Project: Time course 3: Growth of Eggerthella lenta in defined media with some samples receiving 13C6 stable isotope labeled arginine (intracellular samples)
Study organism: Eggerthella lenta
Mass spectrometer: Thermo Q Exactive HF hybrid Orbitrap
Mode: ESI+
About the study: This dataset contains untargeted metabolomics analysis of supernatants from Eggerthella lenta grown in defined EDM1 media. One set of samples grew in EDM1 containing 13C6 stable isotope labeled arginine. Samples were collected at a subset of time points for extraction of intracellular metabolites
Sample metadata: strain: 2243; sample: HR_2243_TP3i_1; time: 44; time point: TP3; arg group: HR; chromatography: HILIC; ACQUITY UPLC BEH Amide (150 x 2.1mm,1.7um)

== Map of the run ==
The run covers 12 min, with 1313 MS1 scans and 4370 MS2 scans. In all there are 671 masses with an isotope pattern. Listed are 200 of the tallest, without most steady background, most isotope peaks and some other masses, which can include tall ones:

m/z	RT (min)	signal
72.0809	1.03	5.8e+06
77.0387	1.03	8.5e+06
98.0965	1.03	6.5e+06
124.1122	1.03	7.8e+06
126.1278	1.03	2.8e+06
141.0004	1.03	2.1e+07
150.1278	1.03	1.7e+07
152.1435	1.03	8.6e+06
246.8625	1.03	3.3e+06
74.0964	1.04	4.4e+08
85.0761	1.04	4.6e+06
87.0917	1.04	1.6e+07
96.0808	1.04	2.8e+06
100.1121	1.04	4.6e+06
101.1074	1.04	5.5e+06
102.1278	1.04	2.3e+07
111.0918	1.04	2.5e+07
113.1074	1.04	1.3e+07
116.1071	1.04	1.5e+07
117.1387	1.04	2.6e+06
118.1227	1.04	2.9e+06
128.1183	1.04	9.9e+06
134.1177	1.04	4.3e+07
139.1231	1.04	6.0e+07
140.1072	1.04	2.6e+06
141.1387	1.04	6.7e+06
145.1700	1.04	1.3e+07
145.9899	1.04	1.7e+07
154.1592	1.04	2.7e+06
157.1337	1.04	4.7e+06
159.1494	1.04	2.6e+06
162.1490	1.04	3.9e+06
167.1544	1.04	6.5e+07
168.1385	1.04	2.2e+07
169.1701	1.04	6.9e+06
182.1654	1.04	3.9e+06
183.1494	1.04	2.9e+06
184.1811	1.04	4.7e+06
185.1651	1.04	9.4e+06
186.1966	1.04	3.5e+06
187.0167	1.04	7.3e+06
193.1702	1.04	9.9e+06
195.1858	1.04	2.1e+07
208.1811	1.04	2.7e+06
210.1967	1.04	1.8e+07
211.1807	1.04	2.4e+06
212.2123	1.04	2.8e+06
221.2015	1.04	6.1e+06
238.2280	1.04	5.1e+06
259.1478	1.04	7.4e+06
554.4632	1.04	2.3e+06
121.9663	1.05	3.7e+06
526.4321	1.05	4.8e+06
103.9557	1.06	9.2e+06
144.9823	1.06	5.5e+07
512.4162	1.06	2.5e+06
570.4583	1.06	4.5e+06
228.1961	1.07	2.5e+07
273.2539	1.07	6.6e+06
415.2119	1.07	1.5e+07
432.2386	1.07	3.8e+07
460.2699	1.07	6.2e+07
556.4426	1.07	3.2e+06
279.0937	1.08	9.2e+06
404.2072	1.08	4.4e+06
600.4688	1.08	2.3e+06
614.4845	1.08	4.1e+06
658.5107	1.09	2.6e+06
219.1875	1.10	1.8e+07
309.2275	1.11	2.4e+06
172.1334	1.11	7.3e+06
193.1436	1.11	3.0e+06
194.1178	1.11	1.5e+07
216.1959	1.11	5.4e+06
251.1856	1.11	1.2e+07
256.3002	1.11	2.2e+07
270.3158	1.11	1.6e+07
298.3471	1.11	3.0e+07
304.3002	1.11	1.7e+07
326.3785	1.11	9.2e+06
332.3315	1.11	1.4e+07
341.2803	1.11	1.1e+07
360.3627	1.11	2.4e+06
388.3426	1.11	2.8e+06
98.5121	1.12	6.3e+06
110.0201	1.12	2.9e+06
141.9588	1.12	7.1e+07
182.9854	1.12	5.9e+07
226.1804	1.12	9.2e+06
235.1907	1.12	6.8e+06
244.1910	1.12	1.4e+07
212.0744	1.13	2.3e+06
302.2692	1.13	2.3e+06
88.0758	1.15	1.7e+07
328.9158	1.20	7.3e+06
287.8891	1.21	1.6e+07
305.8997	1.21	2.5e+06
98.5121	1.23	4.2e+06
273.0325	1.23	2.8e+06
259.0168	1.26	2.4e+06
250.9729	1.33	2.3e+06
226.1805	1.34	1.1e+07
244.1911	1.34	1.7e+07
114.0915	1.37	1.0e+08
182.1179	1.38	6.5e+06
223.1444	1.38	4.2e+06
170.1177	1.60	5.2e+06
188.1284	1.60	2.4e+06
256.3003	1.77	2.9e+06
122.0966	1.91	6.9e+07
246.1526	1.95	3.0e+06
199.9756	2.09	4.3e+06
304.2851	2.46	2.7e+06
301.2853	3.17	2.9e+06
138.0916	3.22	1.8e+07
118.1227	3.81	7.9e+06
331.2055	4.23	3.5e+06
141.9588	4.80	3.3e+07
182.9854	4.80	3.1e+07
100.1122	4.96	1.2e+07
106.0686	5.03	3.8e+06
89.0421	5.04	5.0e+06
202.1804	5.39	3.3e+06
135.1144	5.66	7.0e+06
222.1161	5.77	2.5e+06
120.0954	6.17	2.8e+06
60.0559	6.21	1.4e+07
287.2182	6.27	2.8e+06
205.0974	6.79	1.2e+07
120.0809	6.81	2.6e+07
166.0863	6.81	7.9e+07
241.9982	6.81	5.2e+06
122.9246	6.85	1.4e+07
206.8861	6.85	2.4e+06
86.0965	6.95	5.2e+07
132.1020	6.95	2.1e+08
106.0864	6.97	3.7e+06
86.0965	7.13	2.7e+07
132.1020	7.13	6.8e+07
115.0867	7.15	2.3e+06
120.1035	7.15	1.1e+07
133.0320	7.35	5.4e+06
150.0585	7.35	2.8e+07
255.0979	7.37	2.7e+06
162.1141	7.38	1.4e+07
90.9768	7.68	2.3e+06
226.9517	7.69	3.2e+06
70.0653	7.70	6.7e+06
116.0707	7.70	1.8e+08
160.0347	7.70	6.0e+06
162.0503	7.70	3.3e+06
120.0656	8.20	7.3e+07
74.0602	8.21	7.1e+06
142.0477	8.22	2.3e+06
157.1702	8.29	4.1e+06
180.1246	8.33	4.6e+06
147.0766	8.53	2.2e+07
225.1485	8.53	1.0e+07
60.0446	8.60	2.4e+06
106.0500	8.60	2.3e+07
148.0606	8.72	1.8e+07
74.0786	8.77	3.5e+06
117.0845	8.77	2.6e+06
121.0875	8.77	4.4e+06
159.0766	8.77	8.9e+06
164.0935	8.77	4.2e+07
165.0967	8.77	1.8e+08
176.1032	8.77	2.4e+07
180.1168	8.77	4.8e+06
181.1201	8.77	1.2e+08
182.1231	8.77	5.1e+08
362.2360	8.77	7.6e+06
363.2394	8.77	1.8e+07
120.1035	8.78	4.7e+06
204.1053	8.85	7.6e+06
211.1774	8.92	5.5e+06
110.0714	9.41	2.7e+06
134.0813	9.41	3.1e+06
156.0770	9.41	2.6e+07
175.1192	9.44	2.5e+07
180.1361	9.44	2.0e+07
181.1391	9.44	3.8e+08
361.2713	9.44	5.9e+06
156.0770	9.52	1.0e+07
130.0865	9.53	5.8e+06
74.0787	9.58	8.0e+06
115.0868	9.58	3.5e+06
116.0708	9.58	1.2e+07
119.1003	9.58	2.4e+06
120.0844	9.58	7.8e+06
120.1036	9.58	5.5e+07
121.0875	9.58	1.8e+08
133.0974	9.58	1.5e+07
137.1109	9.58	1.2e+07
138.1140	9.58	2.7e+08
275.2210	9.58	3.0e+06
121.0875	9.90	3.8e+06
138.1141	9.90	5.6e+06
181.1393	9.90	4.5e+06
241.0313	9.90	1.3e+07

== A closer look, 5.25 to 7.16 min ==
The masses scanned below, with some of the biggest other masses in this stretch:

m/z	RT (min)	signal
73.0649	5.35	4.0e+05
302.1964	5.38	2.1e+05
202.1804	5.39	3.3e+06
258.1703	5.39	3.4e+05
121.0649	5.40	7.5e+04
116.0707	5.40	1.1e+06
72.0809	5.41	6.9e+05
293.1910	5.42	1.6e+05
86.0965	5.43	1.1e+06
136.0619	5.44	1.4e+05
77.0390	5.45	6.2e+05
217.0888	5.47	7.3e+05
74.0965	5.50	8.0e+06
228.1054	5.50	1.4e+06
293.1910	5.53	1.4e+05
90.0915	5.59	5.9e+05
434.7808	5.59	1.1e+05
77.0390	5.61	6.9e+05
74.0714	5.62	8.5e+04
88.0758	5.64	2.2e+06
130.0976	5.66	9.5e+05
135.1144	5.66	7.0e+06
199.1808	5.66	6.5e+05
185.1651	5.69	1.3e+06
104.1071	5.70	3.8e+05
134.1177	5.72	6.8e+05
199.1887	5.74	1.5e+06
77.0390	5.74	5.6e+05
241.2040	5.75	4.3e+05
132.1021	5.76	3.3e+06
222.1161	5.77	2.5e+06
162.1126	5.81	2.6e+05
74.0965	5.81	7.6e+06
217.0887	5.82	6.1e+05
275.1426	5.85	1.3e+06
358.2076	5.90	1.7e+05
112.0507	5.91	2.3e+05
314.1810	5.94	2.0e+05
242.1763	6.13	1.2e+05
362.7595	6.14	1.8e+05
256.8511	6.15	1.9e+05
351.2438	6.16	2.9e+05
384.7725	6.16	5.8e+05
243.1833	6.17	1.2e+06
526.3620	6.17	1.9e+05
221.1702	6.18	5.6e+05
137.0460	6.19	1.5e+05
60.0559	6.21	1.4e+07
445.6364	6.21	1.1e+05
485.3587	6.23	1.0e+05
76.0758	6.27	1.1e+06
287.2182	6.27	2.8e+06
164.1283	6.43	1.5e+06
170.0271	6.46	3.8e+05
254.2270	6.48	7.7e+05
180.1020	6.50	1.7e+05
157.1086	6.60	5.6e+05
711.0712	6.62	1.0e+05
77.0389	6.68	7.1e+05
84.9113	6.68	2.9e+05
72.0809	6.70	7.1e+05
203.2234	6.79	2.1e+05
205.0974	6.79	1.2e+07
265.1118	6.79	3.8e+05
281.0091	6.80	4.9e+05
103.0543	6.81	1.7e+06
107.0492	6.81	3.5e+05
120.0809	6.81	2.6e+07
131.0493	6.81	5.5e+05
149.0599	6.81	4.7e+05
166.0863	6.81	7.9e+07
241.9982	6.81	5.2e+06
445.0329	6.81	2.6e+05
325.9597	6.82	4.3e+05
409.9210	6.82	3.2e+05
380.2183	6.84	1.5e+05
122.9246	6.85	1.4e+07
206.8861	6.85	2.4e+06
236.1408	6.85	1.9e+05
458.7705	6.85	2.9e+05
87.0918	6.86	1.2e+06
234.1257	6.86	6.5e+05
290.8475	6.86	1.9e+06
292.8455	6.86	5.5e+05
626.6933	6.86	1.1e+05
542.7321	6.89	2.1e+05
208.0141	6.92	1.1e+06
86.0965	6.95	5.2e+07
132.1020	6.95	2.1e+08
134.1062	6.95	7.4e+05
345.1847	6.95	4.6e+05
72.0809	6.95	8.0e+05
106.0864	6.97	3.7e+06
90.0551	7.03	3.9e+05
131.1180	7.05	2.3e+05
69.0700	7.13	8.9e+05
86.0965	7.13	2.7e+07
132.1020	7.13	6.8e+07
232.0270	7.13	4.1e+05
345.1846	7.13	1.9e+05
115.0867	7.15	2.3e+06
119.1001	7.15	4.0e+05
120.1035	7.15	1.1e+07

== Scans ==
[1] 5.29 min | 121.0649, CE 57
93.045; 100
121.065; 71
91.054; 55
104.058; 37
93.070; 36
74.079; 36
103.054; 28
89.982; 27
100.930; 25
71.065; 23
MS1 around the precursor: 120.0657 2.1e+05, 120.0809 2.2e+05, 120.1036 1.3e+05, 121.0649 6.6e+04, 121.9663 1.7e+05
Ion formula C8H9O+; adduct and structure open.

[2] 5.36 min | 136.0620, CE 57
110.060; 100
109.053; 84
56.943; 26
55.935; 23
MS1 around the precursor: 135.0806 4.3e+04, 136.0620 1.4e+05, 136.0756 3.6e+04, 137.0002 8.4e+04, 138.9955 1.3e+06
Ion formula probably C5H6N5+. This scan alone may not settle the call. Some main peaks are unassigned, so the spectrum may be mixed.

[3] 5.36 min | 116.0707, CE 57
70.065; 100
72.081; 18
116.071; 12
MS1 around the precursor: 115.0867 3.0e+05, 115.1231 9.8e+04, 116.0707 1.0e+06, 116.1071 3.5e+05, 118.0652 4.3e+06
C5H10NO2+; most likely C5H9NO2 as [M+H]+. No structure assigned. Class: Carboxylic acids and derivatives.
Possible structures for C5H9NO2 [M+H]+ (probability): Proline, O=C(O)C1CCCN1 (34%); other (66%)
Assigned peaks: 116.071 C5H10NO2+ (precursor); 72.081 C4H10N+ (CO2 lost); 70.065 C4H8N+ (CH2O2 lost)

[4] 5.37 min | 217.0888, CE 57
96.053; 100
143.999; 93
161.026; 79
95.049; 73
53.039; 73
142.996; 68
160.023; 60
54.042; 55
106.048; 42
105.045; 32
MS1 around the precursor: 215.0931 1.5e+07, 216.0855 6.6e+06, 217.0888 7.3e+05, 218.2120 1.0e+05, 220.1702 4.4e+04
Probably not a sample metabolite as such: magnesium adduct ion, MgC4H16N3O4Na+.

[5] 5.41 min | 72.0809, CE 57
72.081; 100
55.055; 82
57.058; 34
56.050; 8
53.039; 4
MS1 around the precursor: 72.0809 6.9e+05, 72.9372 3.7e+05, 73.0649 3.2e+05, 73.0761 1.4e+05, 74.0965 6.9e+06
C4H10N+; most likely C4H9N as [M+H]+. No structure assigned.
Possible structures (probability): Pyrrolidine, C1CCNC1 as [M+H]+ (42%); 1-amino-2-methylpropan-2-ol, CC(C)(O)CN as [M+H-H2O]+ (5%); other (53%)
Assigned peaks: 72.081 C4H10N+ (precursor); 56.050 C3H6N+ (CH4 lost); 55.055 C4H7+ (NH3 lost)

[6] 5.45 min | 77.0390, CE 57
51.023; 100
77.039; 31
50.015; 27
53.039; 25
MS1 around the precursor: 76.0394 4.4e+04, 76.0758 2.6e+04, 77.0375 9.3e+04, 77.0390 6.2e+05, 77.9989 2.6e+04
Ion formula C6H5+; adduct and structure open. Possibly formed in the source.
Assigned peaks: 77.039 C6H5+ (precursor); 51.023 C4H3+ (C2H2 lost); 50.015 C4H2+•

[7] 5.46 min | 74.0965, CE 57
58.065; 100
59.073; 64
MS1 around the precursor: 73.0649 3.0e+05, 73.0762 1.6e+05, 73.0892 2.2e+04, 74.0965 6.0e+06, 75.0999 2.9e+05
Ion formula C4H12N+; adduct and structure open.
Assigned peaks: 58.065 C3H8N+ (CH4 lost)

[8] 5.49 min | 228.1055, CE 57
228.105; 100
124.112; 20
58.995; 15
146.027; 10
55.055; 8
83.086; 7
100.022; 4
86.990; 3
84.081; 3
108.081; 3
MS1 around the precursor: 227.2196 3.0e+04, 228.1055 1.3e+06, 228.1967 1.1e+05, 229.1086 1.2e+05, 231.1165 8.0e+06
C11H18NO2S+; most likely C11H17NO2S as [M+H]+. No structure assigned.
Assigned peaks: 228.105 C11H18NO2S+ (precursor); 146.027 C5H8NO2S+ (C6H10 lost); 124.112 C8H14N+; 108.081 C7H10N+; 100.022 C4H6NS+; 86.990 C3H3OS+; 84.081 C5H10N+; 83.086 C6H11+; 58.995 C2H3S+; 55.055 C4H7+

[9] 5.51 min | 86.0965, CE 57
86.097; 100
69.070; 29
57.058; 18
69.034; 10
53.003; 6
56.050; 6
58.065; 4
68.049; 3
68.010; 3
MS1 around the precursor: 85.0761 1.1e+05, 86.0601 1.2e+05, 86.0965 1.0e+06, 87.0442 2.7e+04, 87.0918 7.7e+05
C5H12N+; most likely C5H11N as [M+H]+. No structure assigned.
Possible structures for C5H11N [M+H]+ (probability): pentan-2-imine, CCCC(C)=N (7%); Piperidine, C1CCNCC1 (7%); other (86%)
Assigned peaks: 86.097 C5H12N+ (precursor); 69.070 C5H9+ (NH3 lost); 58.065 C3H8N+ (C2H4 lost); 56.050 C3H6N+ (C2H6 lost)

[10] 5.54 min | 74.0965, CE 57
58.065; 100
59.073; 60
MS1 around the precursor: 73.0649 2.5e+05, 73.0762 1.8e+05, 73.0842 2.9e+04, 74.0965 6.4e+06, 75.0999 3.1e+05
C4H12N+; most likely C4H11N as [M+H]+. No structure assigned.
Possible structures (probability): N,N-Dimethylethylamine, CCN(C)C as [M+H]+ (37%); Diethylamine, CCNCC as [M+H]+ (15%); Tetramethylammonium, C[N+](C)(C)C as [M]+ (15%); other (33%)
Assigned peaks: 58.065 C3H8N+ (CH4 lost)

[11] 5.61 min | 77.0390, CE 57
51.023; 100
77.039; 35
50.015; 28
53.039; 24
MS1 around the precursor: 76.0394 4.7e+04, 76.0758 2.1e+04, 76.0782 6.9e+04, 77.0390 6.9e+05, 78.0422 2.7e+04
Ion formula C6H5+; adduct and structure open. Possibly formed in the source.
Assigned peaks: 77.039 C6H5+ (precursor); 51.023 C4H3+ (C2H2 lost); 50.015 C4H2+•

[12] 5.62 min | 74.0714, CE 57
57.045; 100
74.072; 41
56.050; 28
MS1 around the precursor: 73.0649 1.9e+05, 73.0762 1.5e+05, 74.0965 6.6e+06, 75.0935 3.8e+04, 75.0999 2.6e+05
C2H8N3+; most likely C2H7N3 as [M+H]+. No structure assigned. Class: Organonitrogen compounds. The spectrum may be mixed.
Assigned peaks: 74.072 C2H8N3+ (precursor); 57.045 C2H5N2+ (NH3 lost)

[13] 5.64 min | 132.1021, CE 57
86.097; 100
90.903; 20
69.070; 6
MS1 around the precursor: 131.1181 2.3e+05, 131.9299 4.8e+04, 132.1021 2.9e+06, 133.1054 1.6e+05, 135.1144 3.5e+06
[M+H]+ of C6H13NO2; a weak lead is Leucine, CC(C)CC(N)C(=O)O or something close to it.
Assigned peaks: 86.097 C5H12N+ (CH2O2 lost); 69.070 C5H9+ (CH5NO2 lost)

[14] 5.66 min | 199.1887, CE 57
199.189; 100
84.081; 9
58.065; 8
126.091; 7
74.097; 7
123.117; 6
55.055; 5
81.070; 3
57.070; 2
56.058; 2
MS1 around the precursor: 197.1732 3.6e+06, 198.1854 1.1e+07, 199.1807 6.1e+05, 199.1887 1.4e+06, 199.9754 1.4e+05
Fragments with one fitting formula: 74.097 C4H12N+.

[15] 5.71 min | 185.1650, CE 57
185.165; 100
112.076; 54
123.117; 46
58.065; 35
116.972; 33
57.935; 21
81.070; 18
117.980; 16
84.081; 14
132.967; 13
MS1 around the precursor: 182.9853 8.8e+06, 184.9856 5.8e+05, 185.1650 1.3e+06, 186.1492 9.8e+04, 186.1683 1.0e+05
Ion formula C10H21N2O+; adduct and structure open.
Assigned peaks: 185.165 C10H21N2O+ (precursor); 123.117 C9H15+ (CH6N2O lost); 112.076 C6H10NO+ (C4H11N lost); 84.081 C5H10N+; 81.070 C6H9+; 58.065 C3H8N+

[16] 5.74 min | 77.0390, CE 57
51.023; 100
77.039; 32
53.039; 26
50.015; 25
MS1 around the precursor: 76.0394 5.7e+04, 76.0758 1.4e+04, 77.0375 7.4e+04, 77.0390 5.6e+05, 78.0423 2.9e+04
Tentatively Phenol, Oc1ccccc1 (C6H6O, [M+H-H2O]+).
Possible structures for C6H6O [M+H-H2O]+ (probability): Phenol, Oc1ccccc1 (61%); other (39%)
Assigned peaks: 77.039 C6H5+ (precursor); 51.023 C4H3+ (C2H2 lost); 50.015 C4H2+•

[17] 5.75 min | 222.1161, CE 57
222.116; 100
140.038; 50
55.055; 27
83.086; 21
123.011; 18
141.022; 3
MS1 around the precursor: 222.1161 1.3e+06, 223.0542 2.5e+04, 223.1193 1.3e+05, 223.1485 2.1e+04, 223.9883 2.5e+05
Ion formula C9H20NO3S+; adduct and structure open.
Assigned peaks: 222.116 C9H20NO3S+ (precursor); 140.038 C3H10NO3S+ (C6H10 lost); 123.011 C3H7O3S+ (C6H13N lost); 83.086 C6H11+; 55.055 C4H7+

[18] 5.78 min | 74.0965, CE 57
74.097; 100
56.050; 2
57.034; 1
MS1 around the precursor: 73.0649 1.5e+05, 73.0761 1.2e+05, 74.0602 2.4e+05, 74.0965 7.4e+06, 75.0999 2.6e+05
Ion formula C4H12N+; adduct and structure open.

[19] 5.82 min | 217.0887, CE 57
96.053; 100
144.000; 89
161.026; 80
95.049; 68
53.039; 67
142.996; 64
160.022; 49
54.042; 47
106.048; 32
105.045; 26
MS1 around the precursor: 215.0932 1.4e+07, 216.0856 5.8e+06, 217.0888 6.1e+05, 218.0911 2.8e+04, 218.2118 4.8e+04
Probably not a sample metabolite as such: magnesium adduct ion, MgC4H16N3O4Na+.

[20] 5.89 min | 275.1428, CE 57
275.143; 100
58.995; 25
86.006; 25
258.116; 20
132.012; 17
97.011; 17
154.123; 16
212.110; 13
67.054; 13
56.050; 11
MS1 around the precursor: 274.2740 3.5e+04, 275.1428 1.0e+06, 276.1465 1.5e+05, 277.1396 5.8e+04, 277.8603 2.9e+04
C12H23N2O3S+; most likely C12H22N2O3S as [M+H]+. No structure assigned. Class: Carboxylic acids and derivatives.
Possible structures for C12H22N2O3S [M+H]+ (probability): NC(=O)CCCCCCCC1NC(C(=O)O)CS1 (in silico) (13%); other (87%)
Assigned peaks: 275.143 C12H23N2O3S+ (precursor); 258.116 C12H20NO3S+ (NH3 lost); 212.110 C11H18NOS+ (CH5NO2 lost); 154.123 C9H16NO+; 132.012 C4H6NO2S+; 97.011 C5H5S+; 86.006 C3H4NS+; 67.054 C5H7+; 58.995 C2H3S+; 56.050 C3H6N+

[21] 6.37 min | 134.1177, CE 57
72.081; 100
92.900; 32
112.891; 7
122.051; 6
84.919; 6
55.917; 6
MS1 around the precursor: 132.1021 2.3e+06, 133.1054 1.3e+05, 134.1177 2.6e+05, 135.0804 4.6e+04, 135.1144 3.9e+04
Ion formula C6H16NO2+; adduct and structure open.
Assigned peaks: 72.081 C4H10N+ (C2H6O2 lost)

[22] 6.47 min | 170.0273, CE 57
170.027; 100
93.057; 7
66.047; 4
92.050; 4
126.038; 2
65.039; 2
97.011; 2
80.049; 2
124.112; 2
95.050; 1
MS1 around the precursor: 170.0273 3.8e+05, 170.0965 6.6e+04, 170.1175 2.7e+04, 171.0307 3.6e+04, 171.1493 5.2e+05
Ion formula probably C7H8NO2S+. The call may need more than this one scan.
Assigned peaks: 170.027 C7H8NO2S+ (precursor); 126.038 C6H8NS+ (CO2 lost); 97.011 C5H5S+ (C2H3NO2 lost); 95.050 C6H7O+ (CHNOS lost); 93.057 C6H7N+•; 92.050 C6H6N+ (CH2O2S lost); 80.049 C5H6N+ (C2H2O2S lost); 65.039 C5H5+

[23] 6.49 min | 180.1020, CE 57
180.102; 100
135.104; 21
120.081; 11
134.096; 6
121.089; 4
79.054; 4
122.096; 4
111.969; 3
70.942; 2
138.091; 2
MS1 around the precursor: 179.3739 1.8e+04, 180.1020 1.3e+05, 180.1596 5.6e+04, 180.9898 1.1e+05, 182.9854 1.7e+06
Ion formula C10H14NO2+; adduct and structure open.
Assigned peaks: 180.102 C10H14NO2+ (precursor); 138.091 C8H12NO+ (C2H2O lost); 135.104 C9H13N+•; 134.096 C9H12N+ (CH2O2 lost); 122.096 C8H12N+ (C2H2O2 lost); 121.089 C8H11N+•; 120.081 C8H10N+ (C2H4O2 lost); 79.054 C6H7+

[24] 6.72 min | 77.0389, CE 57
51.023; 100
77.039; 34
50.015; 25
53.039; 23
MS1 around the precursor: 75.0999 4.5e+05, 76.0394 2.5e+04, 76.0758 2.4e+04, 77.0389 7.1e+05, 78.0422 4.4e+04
Ion formula C6H5+; adduct and structure open. Possibly formed in the source.
Assigned peaks: 77.039 C6H5+ (precursor); 51.023 C4H3+ (C2H2 lost); 50.015 C4H2+•

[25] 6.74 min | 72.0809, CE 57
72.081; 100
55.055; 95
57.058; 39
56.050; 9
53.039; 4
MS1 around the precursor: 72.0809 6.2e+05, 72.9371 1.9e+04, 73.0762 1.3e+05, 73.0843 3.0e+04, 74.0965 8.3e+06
C4H10N+; most likely C4H9N as [M+H]+. No structure assigned.
Possible structures (probability): Pyrrolidine, C1CCNC1 as [M+H]+ (42%); 1-amino-2-methylpropan-2-ol, CC(C)(O)CN as [M+H-H2O]+ (5%); other (53%)
Assigned peaks: 72.081 C4H10N+ (precursor); 56.050 C3H6N+ (CH4 lost); 55.055 C4H7+ (NH3 lost)

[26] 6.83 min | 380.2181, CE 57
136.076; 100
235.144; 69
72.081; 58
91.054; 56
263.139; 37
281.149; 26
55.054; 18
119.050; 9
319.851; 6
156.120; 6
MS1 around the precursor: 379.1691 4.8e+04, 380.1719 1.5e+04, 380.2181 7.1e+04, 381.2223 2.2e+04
C19H30N3O5+; most likely C19H29N3O5 as [M+H]+. No structure assigned.
Possible structures for C19H29N3O5 [M+H]+ (probability): Val-tyr-val, CC(C)C(N)C(=O)NC(Cc1ccc(O)cc1)C(=O)NC(C(=O)O)C(C)C (23%); Tyr-Val-Val, CC(C)C(NC(=O)C(NC(=O)C(N)Cc1ccc(O)cc1)C(C)C)C(=O)O (7%); other (70%)
Assigned peaks: 263.139 C14H19N2O3+; 235.144 C13H19N2O2+; 136.076 C8H10NO+; 119.050 C8H7O+; 91.054 C7H7+; 72.081 C4H10N+; 55.054 C4H7+

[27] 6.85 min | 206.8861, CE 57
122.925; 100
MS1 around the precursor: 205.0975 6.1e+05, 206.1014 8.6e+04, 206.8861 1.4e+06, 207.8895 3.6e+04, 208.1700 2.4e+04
Likely inorganic or metal-containing ion.

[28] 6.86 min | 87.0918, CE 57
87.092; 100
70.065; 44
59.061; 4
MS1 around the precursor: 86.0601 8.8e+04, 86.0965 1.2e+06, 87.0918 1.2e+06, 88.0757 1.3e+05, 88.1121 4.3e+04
Tentatively Piperazine, C1CNCCN1 (C4H10N2, [M+H]+).
Possible structures for C4H10N2 [M+H]+ (probability): Piperazine, C1CNCCN1 (69%); pyrrolidin-3-amine, NC1CCNC1 (4%); other (27%)
Assigned peaks: 87.092 C4H11N2+ (precursor); 70.065 C4H8N+ (NH3 lost); 59.061 C2H7N2+ (C2H4 lost)

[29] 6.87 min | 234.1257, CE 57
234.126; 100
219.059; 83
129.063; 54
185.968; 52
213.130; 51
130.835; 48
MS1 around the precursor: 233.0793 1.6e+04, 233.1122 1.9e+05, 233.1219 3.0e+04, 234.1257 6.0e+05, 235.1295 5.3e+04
Ion formula C12H21KNO+; adduct and structure open. Another ion of the same compound would help confirm this. Some main peaks are unassigned, so the spectrum may be mixed.

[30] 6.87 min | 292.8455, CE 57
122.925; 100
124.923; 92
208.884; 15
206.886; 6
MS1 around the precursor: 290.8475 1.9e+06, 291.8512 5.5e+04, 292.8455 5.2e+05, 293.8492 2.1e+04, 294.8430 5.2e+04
Likely inorganic or metal-containing ion.

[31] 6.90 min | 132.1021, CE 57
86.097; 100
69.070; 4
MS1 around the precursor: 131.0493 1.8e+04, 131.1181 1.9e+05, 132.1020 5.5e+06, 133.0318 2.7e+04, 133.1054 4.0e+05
[M+H]+ of C6H13NO2; a weak lead is Isoleucine, CCC(C)C(N)C(=O)O or something close to it.
Assigned peaks: 86.097 C5H12N+ (CH2O2 lost); 69.070 C5H9+ (CH5NO2 lost)

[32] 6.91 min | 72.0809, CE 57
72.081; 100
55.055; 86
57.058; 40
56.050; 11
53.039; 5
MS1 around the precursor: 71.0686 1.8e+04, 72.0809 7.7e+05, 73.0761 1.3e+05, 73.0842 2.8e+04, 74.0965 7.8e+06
C4H10N+; most likely C4H9N as [M+H]+. No structure assigned.
Possible structures (probability): Pyrrolidine, C1CCNC1 as [M+H]+ (42%); 1-amino-2-methylpropan-2-ol, CC(C)(O)CN as [M+H-H2O]+ (5%); other (53%)
Assigned peaks: 72.081 C4H10N+ (precursor); 56.050 C3H6N+ (CH4 lost); 55.055 C4H7+ (NH3 lost)

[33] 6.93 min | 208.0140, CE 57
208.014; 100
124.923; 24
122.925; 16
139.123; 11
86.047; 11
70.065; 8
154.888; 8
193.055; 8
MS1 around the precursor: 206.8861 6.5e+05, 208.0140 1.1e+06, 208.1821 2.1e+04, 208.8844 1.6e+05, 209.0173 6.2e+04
Likely inorganic or metal-containing ion. This scan alone may not settle the call.

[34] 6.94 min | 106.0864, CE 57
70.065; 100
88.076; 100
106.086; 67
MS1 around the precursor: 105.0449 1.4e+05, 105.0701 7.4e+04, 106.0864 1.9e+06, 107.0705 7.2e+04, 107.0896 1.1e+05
[M+H]+ of C4H11NO2, probably Diethanolamine, OCCNCCO.
Possible structures for C4H11NO2 [M+H]+ (probability): Diethanolamine, OCCNCCO (87%); other (13%)
Assigned peaks: 106.086 C4H12NO2+ (precursor); 88.076 C4H10NO+ (H2O lost); 70.065 C4H8N+ (2 H2O lost)

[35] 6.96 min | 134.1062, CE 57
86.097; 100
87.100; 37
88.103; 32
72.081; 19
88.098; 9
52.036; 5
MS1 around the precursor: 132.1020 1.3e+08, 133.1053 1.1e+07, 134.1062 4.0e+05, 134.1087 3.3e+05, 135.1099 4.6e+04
Fragments with one fitting formula: 86.097 C5H12N+, 72.081 C4H10N+. Often a marker: 86.097 (leucine or isoleucine immonium); isomers are possible.

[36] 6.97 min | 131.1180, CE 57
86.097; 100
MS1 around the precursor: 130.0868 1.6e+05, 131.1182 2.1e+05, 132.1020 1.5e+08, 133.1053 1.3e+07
C6H15N2O+; most likely C6H14N2O as [M+H]+. No structure assigned.
Assigned peaks: 86.097 C5H12N+ (CH3NO lost)

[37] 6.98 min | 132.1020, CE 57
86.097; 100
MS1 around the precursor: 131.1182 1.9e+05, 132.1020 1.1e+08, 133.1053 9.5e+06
C6H14NO2+; most likely C6H13NO2 as [M+H]+. No structure assigned.
Possible structures for C6H13NO2 [M+H]+ (probability): Isoleucine, CCC(C)C(N)C(=O)O (27%); Leucine, CC(C)CC(N)C(=O)O (5%); other (68%)
Assigned peaks: 86.097 C5H12N+ (CH2O2 lost)

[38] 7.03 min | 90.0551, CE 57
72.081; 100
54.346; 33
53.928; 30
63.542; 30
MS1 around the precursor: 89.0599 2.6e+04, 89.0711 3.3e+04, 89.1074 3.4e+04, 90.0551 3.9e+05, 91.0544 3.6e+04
Ion formula C3H8NO2+; adduct and structure open. This scan alone may not settle the call. Some main peaks are unassigned, so the spectrum may be mixed.

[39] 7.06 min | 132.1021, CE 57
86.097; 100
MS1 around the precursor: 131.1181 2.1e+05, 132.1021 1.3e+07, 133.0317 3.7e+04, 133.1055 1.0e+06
C6H14NO2+; most likely C6H13NO2 as [M+H]+. No structure assigned. Class: Carboxylic acids and derivatives.
Possible structures for C6H13NO2 [M+H]+ (probability): Leucine, CC(C)CC(N)C(=O)O (34%); Norleucine, CCCCC(N)C(=O)O (15%); other (51%)
Assigned peaks: 86.097 C5H12N+ (CH2O2 lost)

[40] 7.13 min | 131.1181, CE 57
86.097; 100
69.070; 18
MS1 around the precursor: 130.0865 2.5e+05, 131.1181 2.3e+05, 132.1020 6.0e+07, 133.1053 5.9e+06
Likely isoleucinamide, CCC(C)C(N)C(N)=O or a close isomer (C6H14N2O, [M+H]+). Class: Carboxylic acids and derivatives.
Assigned peaks: 86.097 C5H12N+ (CH3NO lost); 69.070 C5H9+ (CH6N2O lost)

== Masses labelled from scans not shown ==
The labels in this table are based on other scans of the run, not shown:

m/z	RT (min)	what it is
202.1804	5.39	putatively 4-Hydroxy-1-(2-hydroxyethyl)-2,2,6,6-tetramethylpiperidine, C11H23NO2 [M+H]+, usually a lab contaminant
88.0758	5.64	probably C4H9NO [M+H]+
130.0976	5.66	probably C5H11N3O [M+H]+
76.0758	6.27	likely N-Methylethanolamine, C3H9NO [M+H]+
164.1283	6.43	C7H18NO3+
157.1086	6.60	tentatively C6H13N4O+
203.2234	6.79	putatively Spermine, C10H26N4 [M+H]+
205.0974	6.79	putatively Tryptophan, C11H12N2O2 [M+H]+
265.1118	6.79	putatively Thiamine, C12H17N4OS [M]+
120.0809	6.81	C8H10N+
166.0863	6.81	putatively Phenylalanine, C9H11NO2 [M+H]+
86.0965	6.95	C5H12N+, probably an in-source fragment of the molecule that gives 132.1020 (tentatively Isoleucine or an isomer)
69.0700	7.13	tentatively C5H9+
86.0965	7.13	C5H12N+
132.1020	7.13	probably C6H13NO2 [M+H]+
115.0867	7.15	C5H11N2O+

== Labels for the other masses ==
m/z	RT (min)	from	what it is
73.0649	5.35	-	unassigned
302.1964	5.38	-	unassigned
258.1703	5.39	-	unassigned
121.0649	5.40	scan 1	probably C8H9O+
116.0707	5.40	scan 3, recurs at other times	probably C5H9NO2 [M+H]+ (perhaps background, or a peak's tail)
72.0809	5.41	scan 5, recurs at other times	probably C4H9N [M+H]+ (perhaps background, or a peak's tail)
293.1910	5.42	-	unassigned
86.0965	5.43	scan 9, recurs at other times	probably C5H11N [M+H]+ (perhaps background, or a peak's tail)
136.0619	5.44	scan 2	tentatively C5H6N5+ (the spectrum may be mixed)
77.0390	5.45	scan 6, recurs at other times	C6H5+ (perhaps background, or a peak's tail)
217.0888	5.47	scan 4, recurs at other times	probably a magnesium adduct ion (perhaps background, or a peak's tail)
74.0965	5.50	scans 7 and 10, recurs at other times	probably C4H11N [M+H]+ (perhaps background, or a peak's tail)
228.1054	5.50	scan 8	probably C11H17NO2S [M+H]+
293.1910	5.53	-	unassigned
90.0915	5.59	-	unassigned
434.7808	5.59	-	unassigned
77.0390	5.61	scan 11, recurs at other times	C6H5+ (perhaps background, or a peak's tail)
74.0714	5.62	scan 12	probably C2H7N3 [M+H]+ (the spectrum may be mixed)
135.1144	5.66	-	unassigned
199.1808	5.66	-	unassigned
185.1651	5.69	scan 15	C10H21N2O+
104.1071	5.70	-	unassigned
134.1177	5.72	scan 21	C6H16NO2+
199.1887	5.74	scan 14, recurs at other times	unassigned (perhaps background, or a peak's tail)
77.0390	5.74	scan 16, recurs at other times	tentatively Phenol, C6H6O [M+H-H2O]+ (perhaps background, or a peak's tail)
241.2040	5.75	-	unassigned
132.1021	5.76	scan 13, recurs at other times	tentatively Leucine or an isomer, C6H13NO2 [M+H]+ (perhaps background, or a peak's tail)
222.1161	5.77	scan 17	C9H20NO3S+
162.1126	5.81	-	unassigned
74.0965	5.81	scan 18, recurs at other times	probably C4H12N+ (perhaps background, or a peak's tail)
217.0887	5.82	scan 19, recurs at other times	probably a magnesium adduct ion (perhaps background, or a peak's tail)
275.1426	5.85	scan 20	probably C12H22N2O3S [M+H]+
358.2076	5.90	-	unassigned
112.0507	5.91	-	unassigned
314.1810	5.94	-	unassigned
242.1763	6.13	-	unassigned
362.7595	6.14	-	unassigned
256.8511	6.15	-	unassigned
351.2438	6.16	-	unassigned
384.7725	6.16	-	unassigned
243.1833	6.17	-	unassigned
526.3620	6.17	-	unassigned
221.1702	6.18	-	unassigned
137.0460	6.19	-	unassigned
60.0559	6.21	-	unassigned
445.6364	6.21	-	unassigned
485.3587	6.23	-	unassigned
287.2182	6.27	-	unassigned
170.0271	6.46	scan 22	tentatively C7H8NO2S+
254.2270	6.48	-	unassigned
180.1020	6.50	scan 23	C10H14NO2+
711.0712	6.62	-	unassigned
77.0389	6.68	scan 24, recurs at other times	C6H5+ (perhaps background, or a peak's tail)
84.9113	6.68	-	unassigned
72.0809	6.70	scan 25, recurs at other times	probably C4H9N [M+H]+ (perhaps background, or a peak's tail)
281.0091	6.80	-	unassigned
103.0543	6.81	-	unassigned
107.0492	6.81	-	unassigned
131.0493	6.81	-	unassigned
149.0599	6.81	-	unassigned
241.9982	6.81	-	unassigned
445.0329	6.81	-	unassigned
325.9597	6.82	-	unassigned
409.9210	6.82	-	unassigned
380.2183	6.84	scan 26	probably C19H29N3O5 [M+H]+
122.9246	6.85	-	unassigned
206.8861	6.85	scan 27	probably an inorganic or metal-containing ion
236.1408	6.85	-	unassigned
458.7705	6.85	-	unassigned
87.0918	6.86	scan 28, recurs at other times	tentatively Piperazine, C4H10N2 [M+H]+ (perhaps background, or a peak's tail)
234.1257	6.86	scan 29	probably C12H21KNO+ (the spectrum may be mixed)
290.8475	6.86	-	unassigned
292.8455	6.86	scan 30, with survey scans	probably an isotope peak of 290.8475
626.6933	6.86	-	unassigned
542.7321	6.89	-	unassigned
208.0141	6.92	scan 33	probably an inorganic or metal-containing ion
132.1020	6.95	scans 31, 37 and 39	tentatively Isoleucine or an isomer, C6H13NO2 [M+H]+
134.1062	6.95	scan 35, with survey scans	probably an isotope peak of 132.1020
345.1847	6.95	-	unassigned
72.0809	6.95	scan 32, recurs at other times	probably C4H9N [M+H]+ (perhaps background, or a peak's tail)
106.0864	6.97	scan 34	likely Diethanolamine, C4H11NO2 [M+H]+, usually a lab contaminant
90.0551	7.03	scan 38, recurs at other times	probably C3H8NO2+ (the spectrum may be mixed) (perhaps background, or a peak's tail)
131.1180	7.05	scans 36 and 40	likely isoleucinamide or an isomer, C6H14N2O [M+H]+
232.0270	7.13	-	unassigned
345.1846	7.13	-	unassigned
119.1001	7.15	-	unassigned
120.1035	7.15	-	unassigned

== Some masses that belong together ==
- At 6.95 min, 2 masses probably come from one molecule, tentatively Isoleucine or an isomer (C6H13NO2): 132.1020 [M+H]+ and 86.0965 fragment.